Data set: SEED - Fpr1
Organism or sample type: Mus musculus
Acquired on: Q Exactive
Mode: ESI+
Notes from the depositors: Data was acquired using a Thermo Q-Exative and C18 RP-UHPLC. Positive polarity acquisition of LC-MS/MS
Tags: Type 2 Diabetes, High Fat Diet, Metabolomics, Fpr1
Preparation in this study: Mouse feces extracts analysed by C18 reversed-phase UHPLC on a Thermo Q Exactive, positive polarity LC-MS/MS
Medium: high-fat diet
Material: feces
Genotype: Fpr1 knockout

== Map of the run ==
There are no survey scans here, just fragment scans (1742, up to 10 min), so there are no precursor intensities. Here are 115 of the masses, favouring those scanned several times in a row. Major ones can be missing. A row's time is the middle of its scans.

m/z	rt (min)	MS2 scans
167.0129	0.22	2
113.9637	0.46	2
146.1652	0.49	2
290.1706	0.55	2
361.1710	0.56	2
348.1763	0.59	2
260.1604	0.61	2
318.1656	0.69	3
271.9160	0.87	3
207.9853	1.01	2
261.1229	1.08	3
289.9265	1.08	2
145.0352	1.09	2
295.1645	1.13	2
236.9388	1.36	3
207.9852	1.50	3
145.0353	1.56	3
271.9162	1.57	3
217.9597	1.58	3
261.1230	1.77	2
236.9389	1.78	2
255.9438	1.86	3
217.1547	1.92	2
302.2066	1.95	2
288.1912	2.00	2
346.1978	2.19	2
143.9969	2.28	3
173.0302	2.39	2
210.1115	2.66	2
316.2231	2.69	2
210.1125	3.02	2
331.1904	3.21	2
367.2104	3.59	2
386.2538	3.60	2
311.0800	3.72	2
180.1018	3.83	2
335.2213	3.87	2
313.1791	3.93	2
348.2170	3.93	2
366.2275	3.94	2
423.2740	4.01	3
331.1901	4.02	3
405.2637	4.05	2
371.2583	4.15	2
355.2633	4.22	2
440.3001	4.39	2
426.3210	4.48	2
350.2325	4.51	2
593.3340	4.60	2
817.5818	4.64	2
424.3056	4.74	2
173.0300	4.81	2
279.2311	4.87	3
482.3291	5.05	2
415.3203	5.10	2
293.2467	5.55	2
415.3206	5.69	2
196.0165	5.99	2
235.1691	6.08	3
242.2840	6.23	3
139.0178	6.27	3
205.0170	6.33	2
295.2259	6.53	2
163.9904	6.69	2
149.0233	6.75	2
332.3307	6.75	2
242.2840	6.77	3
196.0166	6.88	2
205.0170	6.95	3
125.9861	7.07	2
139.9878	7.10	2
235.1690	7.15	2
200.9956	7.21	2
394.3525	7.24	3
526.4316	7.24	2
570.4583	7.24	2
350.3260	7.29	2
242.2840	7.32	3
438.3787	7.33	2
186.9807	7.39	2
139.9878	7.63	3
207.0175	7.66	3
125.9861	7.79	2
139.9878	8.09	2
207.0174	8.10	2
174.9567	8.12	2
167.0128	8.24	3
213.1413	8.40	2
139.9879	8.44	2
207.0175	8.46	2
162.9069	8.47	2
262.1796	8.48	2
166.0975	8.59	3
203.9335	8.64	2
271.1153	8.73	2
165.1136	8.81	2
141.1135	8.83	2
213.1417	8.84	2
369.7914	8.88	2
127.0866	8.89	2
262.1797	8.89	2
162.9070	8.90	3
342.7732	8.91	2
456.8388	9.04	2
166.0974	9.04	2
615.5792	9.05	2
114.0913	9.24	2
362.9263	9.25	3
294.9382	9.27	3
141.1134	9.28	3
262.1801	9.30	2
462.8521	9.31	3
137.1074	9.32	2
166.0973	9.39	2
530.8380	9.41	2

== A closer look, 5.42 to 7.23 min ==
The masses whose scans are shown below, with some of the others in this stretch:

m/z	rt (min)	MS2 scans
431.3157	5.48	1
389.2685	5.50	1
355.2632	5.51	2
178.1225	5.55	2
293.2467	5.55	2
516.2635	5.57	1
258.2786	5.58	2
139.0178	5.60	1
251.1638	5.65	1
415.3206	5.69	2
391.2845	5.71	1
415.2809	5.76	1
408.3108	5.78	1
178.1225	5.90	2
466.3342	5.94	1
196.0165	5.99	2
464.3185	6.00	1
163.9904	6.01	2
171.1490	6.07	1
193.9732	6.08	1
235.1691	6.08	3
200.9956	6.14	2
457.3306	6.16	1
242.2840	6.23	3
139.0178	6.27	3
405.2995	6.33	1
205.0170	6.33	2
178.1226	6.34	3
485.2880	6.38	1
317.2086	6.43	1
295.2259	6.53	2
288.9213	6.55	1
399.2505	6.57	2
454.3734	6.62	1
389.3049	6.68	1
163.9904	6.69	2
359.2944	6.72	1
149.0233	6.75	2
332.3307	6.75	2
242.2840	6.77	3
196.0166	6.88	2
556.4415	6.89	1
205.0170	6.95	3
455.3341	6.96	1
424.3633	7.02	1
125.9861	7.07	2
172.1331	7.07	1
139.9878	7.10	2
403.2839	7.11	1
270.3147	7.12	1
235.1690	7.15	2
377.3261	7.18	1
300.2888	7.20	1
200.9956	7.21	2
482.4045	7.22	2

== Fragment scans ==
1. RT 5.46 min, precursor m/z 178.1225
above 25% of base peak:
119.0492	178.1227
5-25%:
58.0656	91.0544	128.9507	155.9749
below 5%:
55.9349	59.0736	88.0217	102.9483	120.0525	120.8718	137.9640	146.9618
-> Composition C11H16NO+; not identified further.
Chance of each structure for C11H16NO [M]+:
0.34 (3-formylphenyl)methyl-trimethylazanium, C[N+](C)(C)Cc1cccc(C=O)c1
0.27 (2-formylphenyl)methyl-trimethylazanium, C[N+](C)(C)Cc1ccccc1C=O
0.16 trimethyl(phenacyl)azanium, C[N+](C)(C)CC(=O)c1ccccc1
0.04 (4-formylphenyl)methyl-trimethylazanium, C[N+](C)(C)Cc1ccc(C=O)cc1
0.19 something else
Peak formulas, by exact mass:
178.1227: C11H16NO+ precursor
119.0492: C8H7O+
91.0544: C7H7+
58.0656: C3H8N+

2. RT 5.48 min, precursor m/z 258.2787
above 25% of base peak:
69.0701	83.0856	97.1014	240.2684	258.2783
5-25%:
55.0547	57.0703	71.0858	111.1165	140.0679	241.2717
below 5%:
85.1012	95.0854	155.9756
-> C16H36NO+; most likely C16H35NO as [M+H]+. No structure assigned.
Chance of each structure for C16H35NO [M+H]+:
0.22 1-aminohexadecan-2-ol, CCCCCCCCCCCCCCC(O)CN
0.03 CCCCCCCCCCCCC(O)CCCN (in silico)
0.75 something else
Peak formulas, by exact mass:
258.2783: C16H36NO+ precursor
240.2684: C16H34N+
111.1165: C8H15+
97.1014: C7H13+
85.1012: C6H13+
83.0856: C6H11+
71.0858: C5H11+
69.0701: C5H9+
57.0703: C4H9+
55.0547: C4H7+

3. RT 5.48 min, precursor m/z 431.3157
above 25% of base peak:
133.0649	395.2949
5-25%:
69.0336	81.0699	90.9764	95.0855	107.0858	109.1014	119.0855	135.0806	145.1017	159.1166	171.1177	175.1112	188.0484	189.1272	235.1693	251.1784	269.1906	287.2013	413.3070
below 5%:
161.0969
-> Ion formula probably C27H43O4+. Likely class: Steroids and steroid derivatives. A better scan would help confirm this.
Peak formulas, by exact mass:
413.3070: C27H41O3+
395.2949: C27H39O2+
287.2013: C19H27O2+
269.1906: C19H25O+
235.1693: C15H23O2+
189.1272: C13H17O+
175.1112: C12H15O+
171.1177: C13H15+
161.0969: C11H13O+
159.1166: C12H15+
145.1017: C11H13+
135.0806: C9H11O+
133.0649: C9H9O+
119.0855: C9H11+
109.1014: C8H13+
107.0858: C8H11+
95.0855: C7H11+
81.0699: C6H9+
69.0336: C4H5O+

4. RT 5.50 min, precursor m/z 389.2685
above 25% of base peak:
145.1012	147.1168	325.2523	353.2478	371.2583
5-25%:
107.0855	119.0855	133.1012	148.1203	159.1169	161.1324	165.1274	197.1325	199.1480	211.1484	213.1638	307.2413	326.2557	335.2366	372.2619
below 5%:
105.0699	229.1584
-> Composition C24H37O4+; not identified further.
Peak formulas, by exact mass:
371.2583: C24H35O3+
353.2478: C24H33O2+
335.2366: C24H31O+
325.2523: C23H33O+
307.2413: C23H31+
229.1584: C16H21O+
213.1638: C16H21+
211.1484: C16H19+
199.1480: C15H19+
197.1325: C15H17+
165.1274: C11H17O+
161.1324: C12H17+
159.1169: C12H15+
147.1168: C11H15+
145.1012: C11H13+
133.1012: C10H13+
119.0855: C9H11+
107.0855: C8H11+
105.0699: C8H9+

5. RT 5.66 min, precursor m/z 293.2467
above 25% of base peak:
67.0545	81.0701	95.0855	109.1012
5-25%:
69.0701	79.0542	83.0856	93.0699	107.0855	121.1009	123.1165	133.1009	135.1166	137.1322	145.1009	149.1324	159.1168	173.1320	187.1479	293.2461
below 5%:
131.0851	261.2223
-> Composition C19H33O2+; not identified further. Likely class: Fatty Acyls.
Peak formulas, by exact mass:
293.2461: C19H33O2+ precursor
261.2223: C18H29O+
159.1168: C12H15+
149.1324: C11H17+
145.1009: C11H13+
137.1322: C10H17+
135.1166: C10H15+
133.1009: C10H13+
131.0851: C10H11+
123.1165: C9H15+
121.1009: C9H13+
109.1012: C8H13+
107.0855: C8H11+
95.0855: C7H11+
93.0699: C7H9+
83.0856: C6H11+
81.0701: C6H9+
79.0542: C6H7+
69.0701: C5H9+
67.0545: C5H7+

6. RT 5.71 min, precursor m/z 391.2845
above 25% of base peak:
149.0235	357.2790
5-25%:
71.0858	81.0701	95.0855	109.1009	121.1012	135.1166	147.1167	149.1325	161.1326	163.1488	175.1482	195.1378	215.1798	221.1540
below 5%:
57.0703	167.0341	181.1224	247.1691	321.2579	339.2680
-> Composition C24H39O4+; not identified further. May be an in-source fragment.
Peak formulas, by exact mass:
247.1691: C16H23O2+
221.1540: C14H21O2+
215.1798: C16H23+
195.1378: C12H19O2+
181.1224: C11H17O2+
175.1482: C13H19+
167.0341: C8H7O4+
163.1488: C12H19+
161.1326: C12H17+
149.1325: C11H17+
149.0235: C8H5O3+
147.1167: C11H15+
135.1166: C10H15+
121.1012: C9H13+
109.1009: C8H13+
95.0855: C7H11+
81.0701: C6H9+
71.0858: C5H11+
57.0703: C4H9+

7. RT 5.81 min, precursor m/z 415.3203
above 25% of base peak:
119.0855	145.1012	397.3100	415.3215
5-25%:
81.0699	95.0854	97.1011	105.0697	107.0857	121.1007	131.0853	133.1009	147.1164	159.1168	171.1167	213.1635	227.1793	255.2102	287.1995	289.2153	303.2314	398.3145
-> Composition C27H43O3+; not identified further. Likely class: Steroids and steroid derivatives.
Peak formulas, by exact mass:
415.3215: C27H43O3+ precursor
397.3100: C27H41O2+
303.2314: C20H31O2+
289.2153: C19H29O2+
287.1995: C19H27O2+
255.2102: C19H27+
227.1793: C17H23+
213.1635: C16H21+
171.1167: C13H15+
159.1168: C12H15+
147.1164: C11H15+
145.1012: C11H13+
133.1009: C10H13+
131.0853: C10H11+
121.1007: C9H13+
119.0855: C9H11+
107.0857: C8H11+
105.0697: C8H9+
97.1011: C7H13+
95.0854: C7H11+
81.0699: C6H9+

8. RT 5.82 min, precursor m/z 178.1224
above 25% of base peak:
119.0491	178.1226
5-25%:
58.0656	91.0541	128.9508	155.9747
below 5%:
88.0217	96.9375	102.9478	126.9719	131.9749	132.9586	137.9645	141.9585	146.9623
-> Composition C11H16NO+; not identified further.
Chance of each structure for C11H16NO [M]+:
0.28 (2-formylphenyl)methyl-trimethylazanium, C[N+](C)(C)Cc1ccccc1C=O
0.17 trimethyl(phenacyl)azanium, C[N+](C)(C)CC(=O)c1ccccc1
0.11 (3-formylphenyl)methyl-trimethylazanium, C[N+](C)(C)Cc1cccc(C=O)c1
0.07 (4-formylphenyl)methyl-trimethylazanium, C[N+](C)(C)Cc1ccc(C=O)cc1
0.37 something else
Peak formulas, by exact mass:
178.1226: C11H16NO+ precursor
119.0491: C8H7O+
91.0541: C7H7+
58.0656: C3H8N+

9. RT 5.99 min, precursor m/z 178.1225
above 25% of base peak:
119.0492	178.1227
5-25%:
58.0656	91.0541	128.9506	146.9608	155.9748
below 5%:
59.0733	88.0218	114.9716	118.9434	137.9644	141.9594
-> Composition C11H16NO+; not identified further.
Chance of each structure for C11H16NO [M]+:
0.28 (2-formylphenyl)methyl-trimethylazanium, C[N+](C)(C)Cc1ccccc1C=O
0.17 trimethyl(phenacyl)azanium, C[N+](C)(C)CC(=O)c1ccccc1
0.11 (3-formylphenyl)methyl-trimethylazanium, C[N+](C)(C)Cc1cccc(C=O)c1
0.07 (4-formylphenyl)methyl-trimethylazanium, C[N+](C)(C)Cc1ccc(C=O)cc1
0.37 something else
Peak formulas, by exact mass:
178.1227: C11H16NO+ precursor
119.0492: C8H7O+
91.0541: C7H7+
58.0656: C3H8N+

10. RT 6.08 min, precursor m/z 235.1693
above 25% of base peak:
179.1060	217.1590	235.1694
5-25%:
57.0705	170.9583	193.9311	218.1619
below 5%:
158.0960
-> C15H23O2+; most likely C15H22O2 as [M+H]+. No structure assigned.
Chance of each structure for C15H22O2 [M+H]+:
0.08 3,5-Di-tert-butylbenzoic acid, CC(C)(C)c1cc(C(=O)O)cc(C(C)(C)C)c1
0.03 3,5-Di-tert-butylsalicylaldehyde, CC(C)(C)c1cc(C=O)c(O)c(C(C)(C)C)c1
0.89 something else
Peak formulas, by exact mass:
235.1694: C15H23O2+ precursor
217.1590: C15H21O+
179.1060: C11H15O2+
57.0705: C4H9+

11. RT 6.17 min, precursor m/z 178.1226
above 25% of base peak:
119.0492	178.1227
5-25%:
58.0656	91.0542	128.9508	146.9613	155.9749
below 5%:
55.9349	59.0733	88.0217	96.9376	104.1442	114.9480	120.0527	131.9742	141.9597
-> Composition C11H16NO+; not identified further.
Chance of each structure for C11H16NO [M]+:
0.28 (2-formylphenyl)methyl-trimethylazanium, C[N+](C)(C)Cc1ccccc1C=O
0.17 trimethyl(phenacyl)azanium, C[N+](C)(C)CC(=O)c1ccccc1
0.11 (3-formylphenyl)methyl-trimethylazanium, C[N+](C)(C)Cc1cccc(C=O)c1
0.07 (4-formylphenyl)methyl-trimethylazanium, C[N+](C)(C)Cc1ccc(C=O)cc1
0.37 something else
Peak formulas, by exact mass:
178.1227: C11H16NO+ precursor
119.0492: C8H7O+
91.0542: C7H7+
58.0656: C3H8N+

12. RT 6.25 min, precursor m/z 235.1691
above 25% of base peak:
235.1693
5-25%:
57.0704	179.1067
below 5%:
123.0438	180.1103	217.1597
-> Composition C15H23O2+; not identified further.
Peak formulas, by exact mass:
235.1693: C15H23O2+ precursor
217.1597: C15H21O+
179.1067: C11H15O2+
123.0438: C7H7O2+
57.0704: C4H9+

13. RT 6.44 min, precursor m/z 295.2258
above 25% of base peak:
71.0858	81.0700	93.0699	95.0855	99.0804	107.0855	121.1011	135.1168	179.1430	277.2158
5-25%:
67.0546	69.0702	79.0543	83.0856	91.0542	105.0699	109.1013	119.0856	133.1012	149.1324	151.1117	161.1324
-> [M+H]+ of FA 18:3;O, C18H30O3; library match, given at the level the spectrum supports. Compound class: fatty acid.
Peak formulas, by exact mass:
277.2158: C18H29O2+
179.1430: C12H19O+
161.1324: C12H17+
151.1117: C10H15O+
149.1324: C11H17+
135.1168: C10H15+
133.1012: C10H13+
121.1011: C9H13+
119.0856: C9H11+
109.1013: C8H13+
107.0855: C8H11+
105.0699: C8H9+
99.0804: C6H11O+
95.0855: C7H11+
93.0699: C7H9+
91.0542: C7H7+
83.0856: C6H11+
81.0700: C6H9+
79.0543: C6H7+
71.0858: C5H11+
69.0702: C5H9+
67.0546: C5H7+

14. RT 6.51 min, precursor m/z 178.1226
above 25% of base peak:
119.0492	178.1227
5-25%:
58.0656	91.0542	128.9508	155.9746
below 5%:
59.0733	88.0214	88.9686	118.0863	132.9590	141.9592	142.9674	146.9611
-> Composition C11H16NO+; not identified further.
Chance of each structure for C11H16NO [M]+:
0.23 trimethyl(phenacyl)azanium, C[N+](C)(C)CC(=O)c1ccccc1
0.18 (3-formylphenyl)methyl-trimethylazanium, C[N+](C)(C)Cc1cccc(C=O)c1
0.17 (2-formylphenyl)methyl-trimethylazanium, C[N+](C)(C)Cc1ccccc1C=O
0.04 (4-formylphenyl)methyl-trimethylazanium, C[N+](C)(C)Cc1ccc(C=O)cc1
0.38 something else
Peak formulas, by exact mass:
178.1227: C11H16NO+ precursor
119.0492: C8H7O+
91.0542: C7H7+
58.0656: C3H8N+

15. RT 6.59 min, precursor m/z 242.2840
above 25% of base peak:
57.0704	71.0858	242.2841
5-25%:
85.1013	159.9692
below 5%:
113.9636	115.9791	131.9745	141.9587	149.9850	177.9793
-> Composition C16H36N+; not identified further. Likely class: Organonitrogen compounds.
Peak formulas, by exact mass:
242.2841: C16H36N+ precursor
85.1013: C6H13+
71.0858: C5H11+
57.0704: C4H9+

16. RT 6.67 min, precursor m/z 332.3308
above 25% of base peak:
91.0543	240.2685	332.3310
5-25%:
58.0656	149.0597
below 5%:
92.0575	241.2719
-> Composition C23H42N+; not identified further.
Peak formulas, by exact mass:
332.3310: C23H42N+ precursor
240.2685: C16H34N+
91.0543: C7H7+
58.0656: C3H8N+

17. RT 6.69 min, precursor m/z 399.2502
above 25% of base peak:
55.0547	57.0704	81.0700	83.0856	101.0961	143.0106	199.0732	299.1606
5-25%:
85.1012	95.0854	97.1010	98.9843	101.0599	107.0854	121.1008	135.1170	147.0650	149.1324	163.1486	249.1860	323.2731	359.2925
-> Best structure, with high confidence: Tri(butoxyethyl)phosphate, CCCCOCCOP(=O)(OCCOCCCC)OCCOCCCC (C18H39O7P, [M+H]+). Likely class: Organic phosphoric acids and derivatives.
Chance of each structure for C18H39O7P [M+H]+:
0.92 Tri(butoxyethyl)phosphate, CCCCOCCOP(=O)(OCCOCCCC)OCCOCCCC
0.08 something else
Peak formulas, by exact mass:
299.1606: C12H28O6P+
249.1860: C16H25O2+
199.0732: C6H16O5P+
163.1486: C12H19+
149.1324: C11H17+
147.0650: C6H11O4+
143.0106: C2H8O5P+
135.1170: C10H15+
121.1008: C9H13+
107.0854: C8H11+
101.0961: C6H13O+
101.0599: C5H9O2+
98.9843: H4O4P+
97.1010: C7H13+
95.0854: C7H11+
85.1012: C6H13+
83.0856: C6H11+
81.0700: C6H9+
57.0704: C4H9+
55.0547: C4H7+

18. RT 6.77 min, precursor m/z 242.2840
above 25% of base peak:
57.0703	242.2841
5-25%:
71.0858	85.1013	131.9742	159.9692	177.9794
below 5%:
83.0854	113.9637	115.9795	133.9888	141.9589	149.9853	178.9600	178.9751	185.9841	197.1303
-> Composition C16H36N+; not identified further. Likely class: Organonitrogen compounds.
Peak formulas, by exact mass:
242.2841: C16H36N+ precursor
85.1013: C6H13+
71.0858: C5H11+
57.0703: C4H9+

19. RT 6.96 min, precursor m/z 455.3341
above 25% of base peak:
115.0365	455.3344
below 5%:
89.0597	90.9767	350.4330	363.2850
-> C24H48NaO6+; most likely C24H48O6 as [M+Na]+. No structure assigned. Likely class: Fatty Acyls.
Peak formulas, by exact mass:
455.3344: C24H48NaO6+ precursor
115.0365: C3H8NaO3+

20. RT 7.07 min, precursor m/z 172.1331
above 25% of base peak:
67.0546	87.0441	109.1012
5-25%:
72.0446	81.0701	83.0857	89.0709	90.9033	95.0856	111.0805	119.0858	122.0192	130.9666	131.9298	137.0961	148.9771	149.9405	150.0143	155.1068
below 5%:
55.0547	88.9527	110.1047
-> Composition C9H18NO2+; not identified further. May be an in-source fragment.
Peak formulas, by exact mass:
155.1068: C9H15O2+
137.0961: C9H13O+
119.0858: C9H11+
111.0805: C7H11O+
109.1012: C8H13+
95.0856: C7H11+
87.0441: C4H7O2+
83.0857: C6H11+
81.0701: C6H9+
67.0546: C5H7+
55.0547: C4H7+

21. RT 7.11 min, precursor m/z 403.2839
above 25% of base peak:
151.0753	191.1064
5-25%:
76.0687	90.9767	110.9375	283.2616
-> Composition C25H39O4+; not identified further.
Peak formulas, by exact mass:
191.1064: C12H15O2+
151.0753: C9H11O2+

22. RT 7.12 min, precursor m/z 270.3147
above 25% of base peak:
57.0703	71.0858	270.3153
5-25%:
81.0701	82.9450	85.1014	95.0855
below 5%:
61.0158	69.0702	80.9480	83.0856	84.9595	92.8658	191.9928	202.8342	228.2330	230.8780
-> Composition C18H40N+; not identified further. Likely class: Organonitrogen compounds.
Peak formulas, by exact mass:
270.3153: C18H40N+ precursor
85.1014: C6H13+
83.0856: C6H11+
71.0858: C5H11+
69.0702: C5H9+
57.0703: C4H9+

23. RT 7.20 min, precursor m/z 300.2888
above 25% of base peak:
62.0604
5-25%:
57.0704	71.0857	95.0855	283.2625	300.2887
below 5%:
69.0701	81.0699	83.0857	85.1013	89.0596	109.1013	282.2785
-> C18H37NO2, seen as [M+H]+. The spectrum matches Palmitoylethanolamide, CCCCCCCCCCCCCCCC(=O)NCCO (MSI level 2). Shorthand NAE 16:0. Branching and double-bond position are not determined by this spectrum. (Organic acids and derivatives > Carboximidic acids and derivatives).
Peak formulas, by exact mass:
300.2887: C18H38NO2+ precursor
283.2625: C18H35O2+
282.2785: C18H36NO+
109.1013: C8H13+
95.0855: C7H11+
85.1013: C6H13+
83.0857: C6H11+
81.0699: C6H9+
71.0857: C5H11+
69.0701: C5H9+
62.0604: C2H8NO+
57.0704: C4H9+

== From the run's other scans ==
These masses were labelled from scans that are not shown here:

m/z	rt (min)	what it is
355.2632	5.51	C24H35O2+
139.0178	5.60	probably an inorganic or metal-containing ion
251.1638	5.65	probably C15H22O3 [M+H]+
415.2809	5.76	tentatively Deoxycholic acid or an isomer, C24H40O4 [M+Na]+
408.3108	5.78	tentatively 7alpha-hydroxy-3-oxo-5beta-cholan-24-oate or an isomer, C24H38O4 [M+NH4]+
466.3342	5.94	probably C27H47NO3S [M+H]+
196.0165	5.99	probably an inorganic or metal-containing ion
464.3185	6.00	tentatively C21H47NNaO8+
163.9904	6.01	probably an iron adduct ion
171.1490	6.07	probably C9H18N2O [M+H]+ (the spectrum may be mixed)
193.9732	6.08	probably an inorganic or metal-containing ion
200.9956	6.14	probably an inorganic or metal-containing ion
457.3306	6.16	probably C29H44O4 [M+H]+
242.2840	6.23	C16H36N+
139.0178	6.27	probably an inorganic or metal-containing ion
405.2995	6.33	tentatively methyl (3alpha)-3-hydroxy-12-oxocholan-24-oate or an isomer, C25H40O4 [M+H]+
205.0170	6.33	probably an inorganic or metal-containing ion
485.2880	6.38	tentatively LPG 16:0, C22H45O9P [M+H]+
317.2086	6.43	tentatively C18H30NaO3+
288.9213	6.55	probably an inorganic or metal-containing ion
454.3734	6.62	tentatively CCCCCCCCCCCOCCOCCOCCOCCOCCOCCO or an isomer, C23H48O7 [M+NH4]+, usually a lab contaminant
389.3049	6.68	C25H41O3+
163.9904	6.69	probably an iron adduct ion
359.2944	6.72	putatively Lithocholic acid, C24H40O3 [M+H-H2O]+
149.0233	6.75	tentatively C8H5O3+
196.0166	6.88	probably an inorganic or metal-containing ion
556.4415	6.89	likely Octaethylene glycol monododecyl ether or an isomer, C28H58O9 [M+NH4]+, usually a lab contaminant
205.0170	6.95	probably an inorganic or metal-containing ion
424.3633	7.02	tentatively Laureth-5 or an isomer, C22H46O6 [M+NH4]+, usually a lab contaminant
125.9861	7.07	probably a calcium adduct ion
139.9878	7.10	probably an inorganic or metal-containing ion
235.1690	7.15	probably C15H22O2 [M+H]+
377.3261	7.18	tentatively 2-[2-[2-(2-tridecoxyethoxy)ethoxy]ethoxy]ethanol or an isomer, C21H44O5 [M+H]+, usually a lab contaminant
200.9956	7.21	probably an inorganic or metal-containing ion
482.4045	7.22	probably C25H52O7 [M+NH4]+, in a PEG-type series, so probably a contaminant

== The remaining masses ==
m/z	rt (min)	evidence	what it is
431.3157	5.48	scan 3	tentatively C27H43O4+
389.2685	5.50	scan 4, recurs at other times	C24H37O4+ (perhaps background, or a peak's tail)
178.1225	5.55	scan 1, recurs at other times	C11H16NO+ (perhaps background, or a peak's tail)
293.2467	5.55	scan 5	C19H33O2+
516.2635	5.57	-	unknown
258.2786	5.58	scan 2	probably C16H35NO [M+H]+
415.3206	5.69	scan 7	C27H43O3+
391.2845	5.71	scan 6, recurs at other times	C24H39O4+ (perhaps background, or a peak's tail)
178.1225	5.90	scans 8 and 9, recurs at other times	C11H16NO+ (perhaps background, or a peak's tail)
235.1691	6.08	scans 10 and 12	probably C15H22O2 [M+H]+
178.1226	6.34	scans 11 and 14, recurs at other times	C11H16NO+ (perhaps background, or a peak's tail)
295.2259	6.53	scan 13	putatively FA 18:3;O, C18H30O3 [M+H]+
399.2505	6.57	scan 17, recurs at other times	Tri(butoxyethyl)phosphate, C18H39O7P [M+H]+, usually a lab contaminant (perhaps background, or a peak's tail)
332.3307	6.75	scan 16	C23H42N+
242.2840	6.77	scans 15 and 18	C16H36N+
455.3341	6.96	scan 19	probably C24H48O6 [M+Na]+
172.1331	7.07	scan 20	C9H18NO2+
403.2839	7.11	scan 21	C25H39O4+
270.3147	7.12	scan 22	C18H40N+
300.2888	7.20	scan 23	putatively Palmitoylethanolamide or an isomer, C18H37NO2 [M+H]+